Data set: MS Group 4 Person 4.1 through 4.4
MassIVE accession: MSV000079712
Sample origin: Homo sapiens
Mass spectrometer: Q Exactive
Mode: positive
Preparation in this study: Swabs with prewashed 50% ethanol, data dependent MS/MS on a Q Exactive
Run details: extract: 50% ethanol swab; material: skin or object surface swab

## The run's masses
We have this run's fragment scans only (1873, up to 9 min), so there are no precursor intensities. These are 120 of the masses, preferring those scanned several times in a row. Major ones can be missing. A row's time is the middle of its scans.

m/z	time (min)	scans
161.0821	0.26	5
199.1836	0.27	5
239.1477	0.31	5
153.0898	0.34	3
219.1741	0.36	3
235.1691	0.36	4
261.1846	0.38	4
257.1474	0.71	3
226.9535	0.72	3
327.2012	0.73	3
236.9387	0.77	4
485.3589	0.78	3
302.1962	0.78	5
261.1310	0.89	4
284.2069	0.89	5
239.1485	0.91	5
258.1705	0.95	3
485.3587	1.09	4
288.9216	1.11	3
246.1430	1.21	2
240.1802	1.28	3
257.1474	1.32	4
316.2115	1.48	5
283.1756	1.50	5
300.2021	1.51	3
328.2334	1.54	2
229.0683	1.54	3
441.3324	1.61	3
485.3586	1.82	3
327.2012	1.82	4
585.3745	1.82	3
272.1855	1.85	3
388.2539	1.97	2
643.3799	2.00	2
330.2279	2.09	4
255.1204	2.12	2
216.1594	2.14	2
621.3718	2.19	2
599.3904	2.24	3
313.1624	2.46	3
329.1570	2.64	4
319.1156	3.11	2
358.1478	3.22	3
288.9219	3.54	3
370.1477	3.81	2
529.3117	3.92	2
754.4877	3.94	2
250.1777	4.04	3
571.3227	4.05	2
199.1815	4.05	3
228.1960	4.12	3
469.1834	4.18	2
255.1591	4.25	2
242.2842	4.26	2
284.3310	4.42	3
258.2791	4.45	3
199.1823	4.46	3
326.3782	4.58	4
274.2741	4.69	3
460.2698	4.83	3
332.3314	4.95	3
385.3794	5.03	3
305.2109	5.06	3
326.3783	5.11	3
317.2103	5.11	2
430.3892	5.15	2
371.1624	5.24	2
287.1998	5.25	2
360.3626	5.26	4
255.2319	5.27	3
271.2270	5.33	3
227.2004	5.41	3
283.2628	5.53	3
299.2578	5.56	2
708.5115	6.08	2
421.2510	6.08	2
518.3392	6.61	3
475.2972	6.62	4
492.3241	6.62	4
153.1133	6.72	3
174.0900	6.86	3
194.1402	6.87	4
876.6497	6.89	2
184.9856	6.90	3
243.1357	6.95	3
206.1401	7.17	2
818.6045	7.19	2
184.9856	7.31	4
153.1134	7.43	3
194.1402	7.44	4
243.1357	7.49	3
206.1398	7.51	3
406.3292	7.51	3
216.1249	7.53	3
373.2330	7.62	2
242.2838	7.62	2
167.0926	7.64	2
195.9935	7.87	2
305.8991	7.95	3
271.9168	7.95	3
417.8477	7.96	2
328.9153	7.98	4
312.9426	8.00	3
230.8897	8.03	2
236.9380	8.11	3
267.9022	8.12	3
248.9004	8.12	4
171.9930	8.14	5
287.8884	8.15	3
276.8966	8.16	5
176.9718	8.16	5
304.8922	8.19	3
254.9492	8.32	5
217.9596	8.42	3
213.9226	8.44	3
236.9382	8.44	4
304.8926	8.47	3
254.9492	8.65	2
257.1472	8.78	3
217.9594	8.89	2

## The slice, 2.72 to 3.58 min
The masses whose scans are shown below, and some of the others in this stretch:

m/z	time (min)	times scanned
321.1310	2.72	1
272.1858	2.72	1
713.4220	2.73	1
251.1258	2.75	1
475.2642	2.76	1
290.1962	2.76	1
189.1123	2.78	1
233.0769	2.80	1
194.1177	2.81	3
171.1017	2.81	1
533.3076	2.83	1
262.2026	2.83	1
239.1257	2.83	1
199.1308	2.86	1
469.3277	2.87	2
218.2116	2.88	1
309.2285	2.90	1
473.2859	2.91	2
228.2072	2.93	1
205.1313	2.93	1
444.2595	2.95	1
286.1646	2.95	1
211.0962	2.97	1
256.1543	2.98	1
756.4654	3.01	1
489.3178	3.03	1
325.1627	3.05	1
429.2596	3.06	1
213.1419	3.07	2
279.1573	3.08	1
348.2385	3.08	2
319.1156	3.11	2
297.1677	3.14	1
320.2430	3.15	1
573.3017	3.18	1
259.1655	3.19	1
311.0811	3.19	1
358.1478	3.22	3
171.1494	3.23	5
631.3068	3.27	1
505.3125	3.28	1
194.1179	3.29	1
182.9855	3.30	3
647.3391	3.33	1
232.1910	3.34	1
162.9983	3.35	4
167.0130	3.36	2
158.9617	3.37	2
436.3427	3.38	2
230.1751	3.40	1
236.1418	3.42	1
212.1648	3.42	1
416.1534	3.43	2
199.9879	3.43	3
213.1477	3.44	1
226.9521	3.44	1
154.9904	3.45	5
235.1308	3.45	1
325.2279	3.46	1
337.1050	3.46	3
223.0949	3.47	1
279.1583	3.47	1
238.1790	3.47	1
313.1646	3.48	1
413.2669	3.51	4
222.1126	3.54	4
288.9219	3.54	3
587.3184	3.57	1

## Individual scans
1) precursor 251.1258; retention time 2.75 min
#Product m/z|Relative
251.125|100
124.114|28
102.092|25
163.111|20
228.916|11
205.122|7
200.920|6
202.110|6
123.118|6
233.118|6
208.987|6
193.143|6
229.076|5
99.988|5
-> Ion formula C12H20NaO4+; adduct and structure open. Another ion of the same compound would help confirm this.

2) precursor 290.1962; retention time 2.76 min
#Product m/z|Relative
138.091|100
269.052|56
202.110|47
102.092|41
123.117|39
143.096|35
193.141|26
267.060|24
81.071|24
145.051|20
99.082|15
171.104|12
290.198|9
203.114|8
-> Fragments with one fitting formula: 145.051 C7H5N4+, 123.117 C9H15+, 102.092 C5H12NO+. No formula scored well. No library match.

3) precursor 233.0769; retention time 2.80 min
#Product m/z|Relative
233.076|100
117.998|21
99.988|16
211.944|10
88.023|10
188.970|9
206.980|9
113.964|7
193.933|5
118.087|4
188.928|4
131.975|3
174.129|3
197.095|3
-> Fragments with one fitting formula: 118.087 C5H12NO2+. No formula scored well. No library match.

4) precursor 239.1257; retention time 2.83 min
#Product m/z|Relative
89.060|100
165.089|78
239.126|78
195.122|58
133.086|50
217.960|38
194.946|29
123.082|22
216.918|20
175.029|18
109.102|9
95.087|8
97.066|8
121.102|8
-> Best ion formula, uncertain: C11H20NaO4+.
Annotated peaks:
239.126 = precursor
165.089 = C8H14NaO2+ loss of C3H6O2
133.086 = C6H13O3+
121.102 = C9H13+
109.102 = C8H13+
95.087 = C7H11+
89.060 = C4H9O2+

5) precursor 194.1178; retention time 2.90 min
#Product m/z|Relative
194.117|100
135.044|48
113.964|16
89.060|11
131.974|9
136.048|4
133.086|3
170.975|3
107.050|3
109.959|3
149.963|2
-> Best ion formula, uncertain: C11H16NO2+.
Candidates for C11H16NO2 [M]+, with the chance of each:
12% (4-carboxyphenyl)methyl-trimethylazanium, C[N+](C)(C)Cc1ccc(C(=O)O)cc1
88% something else
Annotated peaks:
194.117 = precursor
135.044 = C8H7O2+ loss of C3H9N
107.050 = C7H7O+ loss of C4H9NO

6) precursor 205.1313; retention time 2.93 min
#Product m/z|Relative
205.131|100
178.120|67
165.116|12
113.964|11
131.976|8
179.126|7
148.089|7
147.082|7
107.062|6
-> Best ion formula, uncertain: C10H18N2NaO+. A better scan would help confirm this.
Annotated peaks:
205.131 = precursor
178.120 = C9H17NNaO+ loss of HCN
165.116 = C10H15NO+•
107.062 = C6H7N2+

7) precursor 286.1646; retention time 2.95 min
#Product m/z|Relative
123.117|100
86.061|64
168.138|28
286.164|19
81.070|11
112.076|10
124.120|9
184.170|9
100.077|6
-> Ion C14H24NO5+, likely [M+H]+ of C14H23NO5; structure open.
Candidates for C14H23NO5 [M+H]+, with the chance of each:
21% CC1(C)CC(OC(=O)CCC(=O)O)CC(C)(C)N1C=O (in silico)
79% something else
Annotated peaks:
286.164 = precursor
184.170 = C11H22NO+
168.138 = C10H18NO+
123.117 = C9H15+
112.076 = C6H10NO+
86.061 = C4H8NO+
81.070 = C6H9+

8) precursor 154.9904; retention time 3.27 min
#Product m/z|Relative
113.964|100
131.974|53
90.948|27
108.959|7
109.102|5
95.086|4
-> Probably not a sample metabolite as such: iron adduct ion, FeC4H7N2O+.

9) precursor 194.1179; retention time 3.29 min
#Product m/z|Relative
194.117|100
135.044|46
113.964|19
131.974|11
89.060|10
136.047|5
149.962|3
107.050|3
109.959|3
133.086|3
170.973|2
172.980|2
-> Best ion formula, uncertain: C11H16NO2+.
Candidates for C11H16NO2 [M]+, with the chance of each:
12% (4-carboxyphenyl)methyl-trimethylazanium, C[N+](C)(C)Cc1ccc(C(=O)O)cc1
88% something else
Annotated peaks:
194.117 = precursor
135.044 = C8H7O2+ loss of C3H9N
107.050 = C7H7O+ loss of C4H9NO

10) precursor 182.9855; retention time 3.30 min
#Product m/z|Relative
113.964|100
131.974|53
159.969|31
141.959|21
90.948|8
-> Reads as inorganic or metal-containing ion.

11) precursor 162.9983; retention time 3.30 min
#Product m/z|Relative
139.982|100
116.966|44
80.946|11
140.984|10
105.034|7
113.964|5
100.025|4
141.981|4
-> Reads as inorganic or metal-containing ion.

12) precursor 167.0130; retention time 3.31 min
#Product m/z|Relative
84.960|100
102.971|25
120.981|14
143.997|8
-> Reads as inorganic or metal-containing ion.

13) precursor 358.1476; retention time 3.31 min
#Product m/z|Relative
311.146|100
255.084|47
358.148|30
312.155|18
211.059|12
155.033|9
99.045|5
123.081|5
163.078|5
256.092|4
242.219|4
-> Candidate ion formulas, none certain: C20H24NO3S+, score 0.60. Under C20H24NO3S+: assigned product ions: 255.084 C16H15OS+, 211.059 C14H11S+, 123.081 C8H11O+, 99.045 C5H7O2+. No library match.

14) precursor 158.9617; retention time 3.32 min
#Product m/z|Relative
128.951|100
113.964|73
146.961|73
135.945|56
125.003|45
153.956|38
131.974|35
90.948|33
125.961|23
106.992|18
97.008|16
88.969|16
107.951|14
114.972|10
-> Reads as salt cluster ion.

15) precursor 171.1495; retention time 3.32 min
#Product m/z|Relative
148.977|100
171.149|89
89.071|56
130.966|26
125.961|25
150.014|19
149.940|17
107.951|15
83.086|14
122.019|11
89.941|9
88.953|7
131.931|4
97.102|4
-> Best ion formula, uncertain: C9H19N2O+. This spectrum alone may not be enough to confirm it. Some main peaks are unassigned, so the spectrum may be mixed.

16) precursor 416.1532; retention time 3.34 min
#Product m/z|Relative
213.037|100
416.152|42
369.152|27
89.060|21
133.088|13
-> Fragments with one fitting formula: 89.060 C4H9O2+. Candidate ion formulas, none certain: C22H26NO5S+, score 0.68; C16H27NNaO10+, score 0.18. If right, neutral C22H25NO5S, [M+H]+. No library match.

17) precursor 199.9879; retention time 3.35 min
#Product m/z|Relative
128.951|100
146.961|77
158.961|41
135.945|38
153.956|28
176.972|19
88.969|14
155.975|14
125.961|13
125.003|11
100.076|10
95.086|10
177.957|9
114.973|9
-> Reads as inorganic or metal-containing ion.

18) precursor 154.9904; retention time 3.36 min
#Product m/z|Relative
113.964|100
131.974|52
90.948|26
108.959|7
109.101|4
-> Reads as inorganic or metal-containing ion.

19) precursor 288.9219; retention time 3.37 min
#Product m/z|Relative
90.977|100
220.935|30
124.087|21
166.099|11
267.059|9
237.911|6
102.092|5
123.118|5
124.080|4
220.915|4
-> Reads as inorganic or metal-containing ion.

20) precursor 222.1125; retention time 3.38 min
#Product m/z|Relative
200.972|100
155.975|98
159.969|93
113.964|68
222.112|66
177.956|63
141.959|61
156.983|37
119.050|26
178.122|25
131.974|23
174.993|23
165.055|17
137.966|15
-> Best ion formula, uncertain: C12H16NO3+. This spectrum alone may not be enough to confirm it. Some main peaks are unassigned, so the spectrum may be mixed.

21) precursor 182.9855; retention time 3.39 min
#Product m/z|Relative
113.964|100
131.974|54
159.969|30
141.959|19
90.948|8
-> Reads as inorganic or metal-containing ion.

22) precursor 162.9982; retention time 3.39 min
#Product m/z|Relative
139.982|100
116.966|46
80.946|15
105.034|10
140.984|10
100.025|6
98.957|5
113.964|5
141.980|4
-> Reads as inorganic or metal-containing ion.

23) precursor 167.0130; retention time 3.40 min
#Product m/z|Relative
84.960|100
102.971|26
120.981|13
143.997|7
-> Reads as inorganic or metal-containing ion.

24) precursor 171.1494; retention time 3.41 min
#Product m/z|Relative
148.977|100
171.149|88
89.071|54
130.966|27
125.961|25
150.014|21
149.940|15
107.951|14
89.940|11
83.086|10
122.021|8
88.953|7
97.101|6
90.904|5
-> Best ion formula, uncertain: C9H19N2O+. This spectrum alone may not be enough to confirm it. Some main peaks are unassigned, so the spectrum may be mixed.

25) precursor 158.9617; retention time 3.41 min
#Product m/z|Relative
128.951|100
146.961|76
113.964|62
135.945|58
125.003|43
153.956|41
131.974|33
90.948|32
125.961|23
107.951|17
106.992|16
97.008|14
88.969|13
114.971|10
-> Reads as salt cluster ion.

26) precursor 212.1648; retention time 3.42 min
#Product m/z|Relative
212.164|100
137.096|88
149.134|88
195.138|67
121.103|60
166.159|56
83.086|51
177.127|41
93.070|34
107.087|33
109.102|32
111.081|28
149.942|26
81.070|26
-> Ion formula C12H22NO2+; adduct and structure open.
Annotated peaks:
212.164 = precursor
195.138 = C12H19O2+ loss of NH3
177.127 = C12H17O+ loss of H2O + NH3
166.159 = C11H20N+ loss of CH2O2
137.096 = C9H13O+ loss of C3H9NO
111.081 = C7H11O+
109.102 = C8H13+
93.070 = C7H9+
83.086 = C6H11+
81.070 = C6H9+

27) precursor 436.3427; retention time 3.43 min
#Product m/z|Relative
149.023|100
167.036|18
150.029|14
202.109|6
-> Best ion formula, uncertain: C26H46NO4+. A better scan would help confirm this.
Candidates for C26H42O4 [M+NH4]+, with the chance of each:
10% Dinonyl phthalate, CCCCCCCCCOC(=O)c1ccccc1C(=O)OCCCCCCCCC
5% 2-octadecoxycarbonylbenzoic acid, CCCCCCCCCCCCCCCCCCOC(=O)c1ccccc1C(=O)O
4% Octyl decyl phthalate, CCCCCCCCCCOC(=O)c1ccccc1C(=O)OCCCCCCCC
3% bis(2-ethylheptyl) benzene-1,2-dicarboxylate, CCCCCC(CC)COC(=O)c1ccccc1C(=O)OCC(CC)CCCCC
78% something else
Annotated peaks:
149.023 = C8H5O3+

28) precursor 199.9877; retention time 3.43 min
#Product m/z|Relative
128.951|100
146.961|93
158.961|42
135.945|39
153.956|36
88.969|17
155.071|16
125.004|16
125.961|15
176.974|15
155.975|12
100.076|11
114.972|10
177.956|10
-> Reads as inorganic or metal-containing ion.

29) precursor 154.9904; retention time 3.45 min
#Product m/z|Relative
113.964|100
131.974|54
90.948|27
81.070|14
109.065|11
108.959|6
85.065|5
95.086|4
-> Probably not a sample metabolite as such: iron adduct ion, FeC4H7N2O+.

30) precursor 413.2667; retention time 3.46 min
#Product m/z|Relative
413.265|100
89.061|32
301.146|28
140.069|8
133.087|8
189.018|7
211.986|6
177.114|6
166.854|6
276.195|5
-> Best ion formula, uncertain: C24H38NaO4+.

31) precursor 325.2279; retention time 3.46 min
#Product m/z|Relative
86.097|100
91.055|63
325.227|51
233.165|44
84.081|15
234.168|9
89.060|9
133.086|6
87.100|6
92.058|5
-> Putatively Denatonium (C21H29N2O, [M]+): CC[N+](CC)(CC(=O)Nc1c(C)cccc1C)Cc1ccccc1.
Annotated peaks:
325.227 = precursor
233.165 = C14H21N2O+ loss of C7H8
91.055 = C7H7+ benzyl/tropylium
86.097 = C5H12N+
84.081 = C5H10N+

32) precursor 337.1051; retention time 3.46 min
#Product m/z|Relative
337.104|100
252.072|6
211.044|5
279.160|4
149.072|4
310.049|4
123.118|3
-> Best ion formula, uncertain: C16H13N6O3+. A better scan would help confirm this.

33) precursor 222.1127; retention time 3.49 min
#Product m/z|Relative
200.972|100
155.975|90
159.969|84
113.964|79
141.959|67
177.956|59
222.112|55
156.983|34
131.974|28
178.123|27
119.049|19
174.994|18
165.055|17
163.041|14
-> Best ion formula, uncertain: C12H16NO3+. This spectrum alone may not be enough to confirm it. Some main peaks are unassigned, so the spectrum may be mixed.

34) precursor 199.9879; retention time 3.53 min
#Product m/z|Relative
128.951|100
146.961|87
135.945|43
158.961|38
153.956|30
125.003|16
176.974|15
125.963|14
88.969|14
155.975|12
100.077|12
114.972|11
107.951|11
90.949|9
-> Reads as inorganic or metal-containing ion.

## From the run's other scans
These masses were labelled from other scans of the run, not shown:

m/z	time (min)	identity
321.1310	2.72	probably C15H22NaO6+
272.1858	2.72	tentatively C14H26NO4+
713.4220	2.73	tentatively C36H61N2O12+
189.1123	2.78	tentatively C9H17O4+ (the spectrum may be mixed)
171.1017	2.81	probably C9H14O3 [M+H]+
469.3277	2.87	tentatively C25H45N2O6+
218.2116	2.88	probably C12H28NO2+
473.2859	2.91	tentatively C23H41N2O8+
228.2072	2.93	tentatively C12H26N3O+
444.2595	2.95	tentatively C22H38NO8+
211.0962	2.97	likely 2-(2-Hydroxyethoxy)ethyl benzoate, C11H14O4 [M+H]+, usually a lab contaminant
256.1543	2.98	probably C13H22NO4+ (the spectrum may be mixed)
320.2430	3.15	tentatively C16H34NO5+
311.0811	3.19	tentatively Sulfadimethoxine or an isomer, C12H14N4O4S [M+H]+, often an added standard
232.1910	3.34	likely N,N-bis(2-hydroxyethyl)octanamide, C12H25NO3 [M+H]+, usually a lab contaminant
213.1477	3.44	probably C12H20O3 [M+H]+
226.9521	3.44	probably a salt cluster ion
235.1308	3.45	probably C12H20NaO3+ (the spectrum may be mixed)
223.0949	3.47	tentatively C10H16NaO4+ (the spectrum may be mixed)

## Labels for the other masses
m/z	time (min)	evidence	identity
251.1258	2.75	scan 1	probably C12H20NaO4+
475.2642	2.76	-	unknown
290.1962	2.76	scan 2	unknown
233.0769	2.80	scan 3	unknown
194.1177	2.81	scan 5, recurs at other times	tentatively C11H16NO2+ (perhaps background, or a peak's tail)
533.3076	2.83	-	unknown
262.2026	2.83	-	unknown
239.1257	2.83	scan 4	tentatively C11H20NaO4+
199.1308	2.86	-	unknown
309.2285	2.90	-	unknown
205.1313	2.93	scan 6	tentatively C10H18N2NaO+
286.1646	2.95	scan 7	probably C14H23NO5 [M+H]+
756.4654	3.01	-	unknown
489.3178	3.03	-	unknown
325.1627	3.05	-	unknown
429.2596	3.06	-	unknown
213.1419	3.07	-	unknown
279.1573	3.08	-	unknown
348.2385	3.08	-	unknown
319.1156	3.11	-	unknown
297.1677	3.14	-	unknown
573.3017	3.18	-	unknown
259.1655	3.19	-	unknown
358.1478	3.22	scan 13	unknown
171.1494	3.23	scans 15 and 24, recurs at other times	tentatively C9H19N2O+ (the spectrum may be mixed) (perhaps background, or a peak's tail)
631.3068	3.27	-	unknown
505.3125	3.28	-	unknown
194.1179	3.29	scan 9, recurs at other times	tentatively C11H16NO2+ (perhaps background, or a peak's tail)
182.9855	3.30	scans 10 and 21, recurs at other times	probably an inorganic or metal-containing ion (perhaps background, or a peak's tail)
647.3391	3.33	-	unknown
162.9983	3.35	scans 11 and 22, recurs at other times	probably an inorganic or metal-containing ion (perhaps background, or a peak's tail)
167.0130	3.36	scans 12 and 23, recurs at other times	probably an inorganic or metal-containing ion (perhaps background, or a peak's tail)
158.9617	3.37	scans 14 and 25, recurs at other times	probably a salt cluster ion (perhaps background, or a peak's tail)
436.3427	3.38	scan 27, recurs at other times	tentatively C26H46NO4+ (perhaps background, or a peak's tail)
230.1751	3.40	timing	probably [M+NH4]+ of the molecule that gives 213.1477 (C12H20O3)
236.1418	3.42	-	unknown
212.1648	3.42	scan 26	C12H22NO2+
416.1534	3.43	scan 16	unknown
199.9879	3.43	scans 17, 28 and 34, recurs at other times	probably an inorganic or metal-containing ion (perhaps background, or a peak's tail)
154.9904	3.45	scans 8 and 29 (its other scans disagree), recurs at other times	probably an iron adduct ion (perhaps background, or a peak's tail)
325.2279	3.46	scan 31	putatively Denatonium, C21H29N2O [M]+, usually a lab contaminant
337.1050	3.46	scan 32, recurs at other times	tentatively C16H13N6O3+ (perhaps background, or a peak's tail)
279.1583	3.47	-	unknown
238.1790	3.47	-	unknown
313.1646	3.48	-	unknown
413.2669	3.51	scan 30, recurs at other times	tentatively C24H38NaO4+ (perhaps background, or a peak's tail)
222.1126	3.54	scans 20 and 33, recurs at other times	tentatively C12H16NO3+ (the spectrum may be mixed) (perhaps background, or a peak's tail)
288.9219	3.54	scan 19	probably an inorganic or metal-containing ion
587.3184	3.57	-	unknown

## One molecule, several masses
- At 3.44 min, 2 masses probably come from one molecule, C12H20O3: 213.1477 [M+H]+ and 230.1751 [M+NH4]+.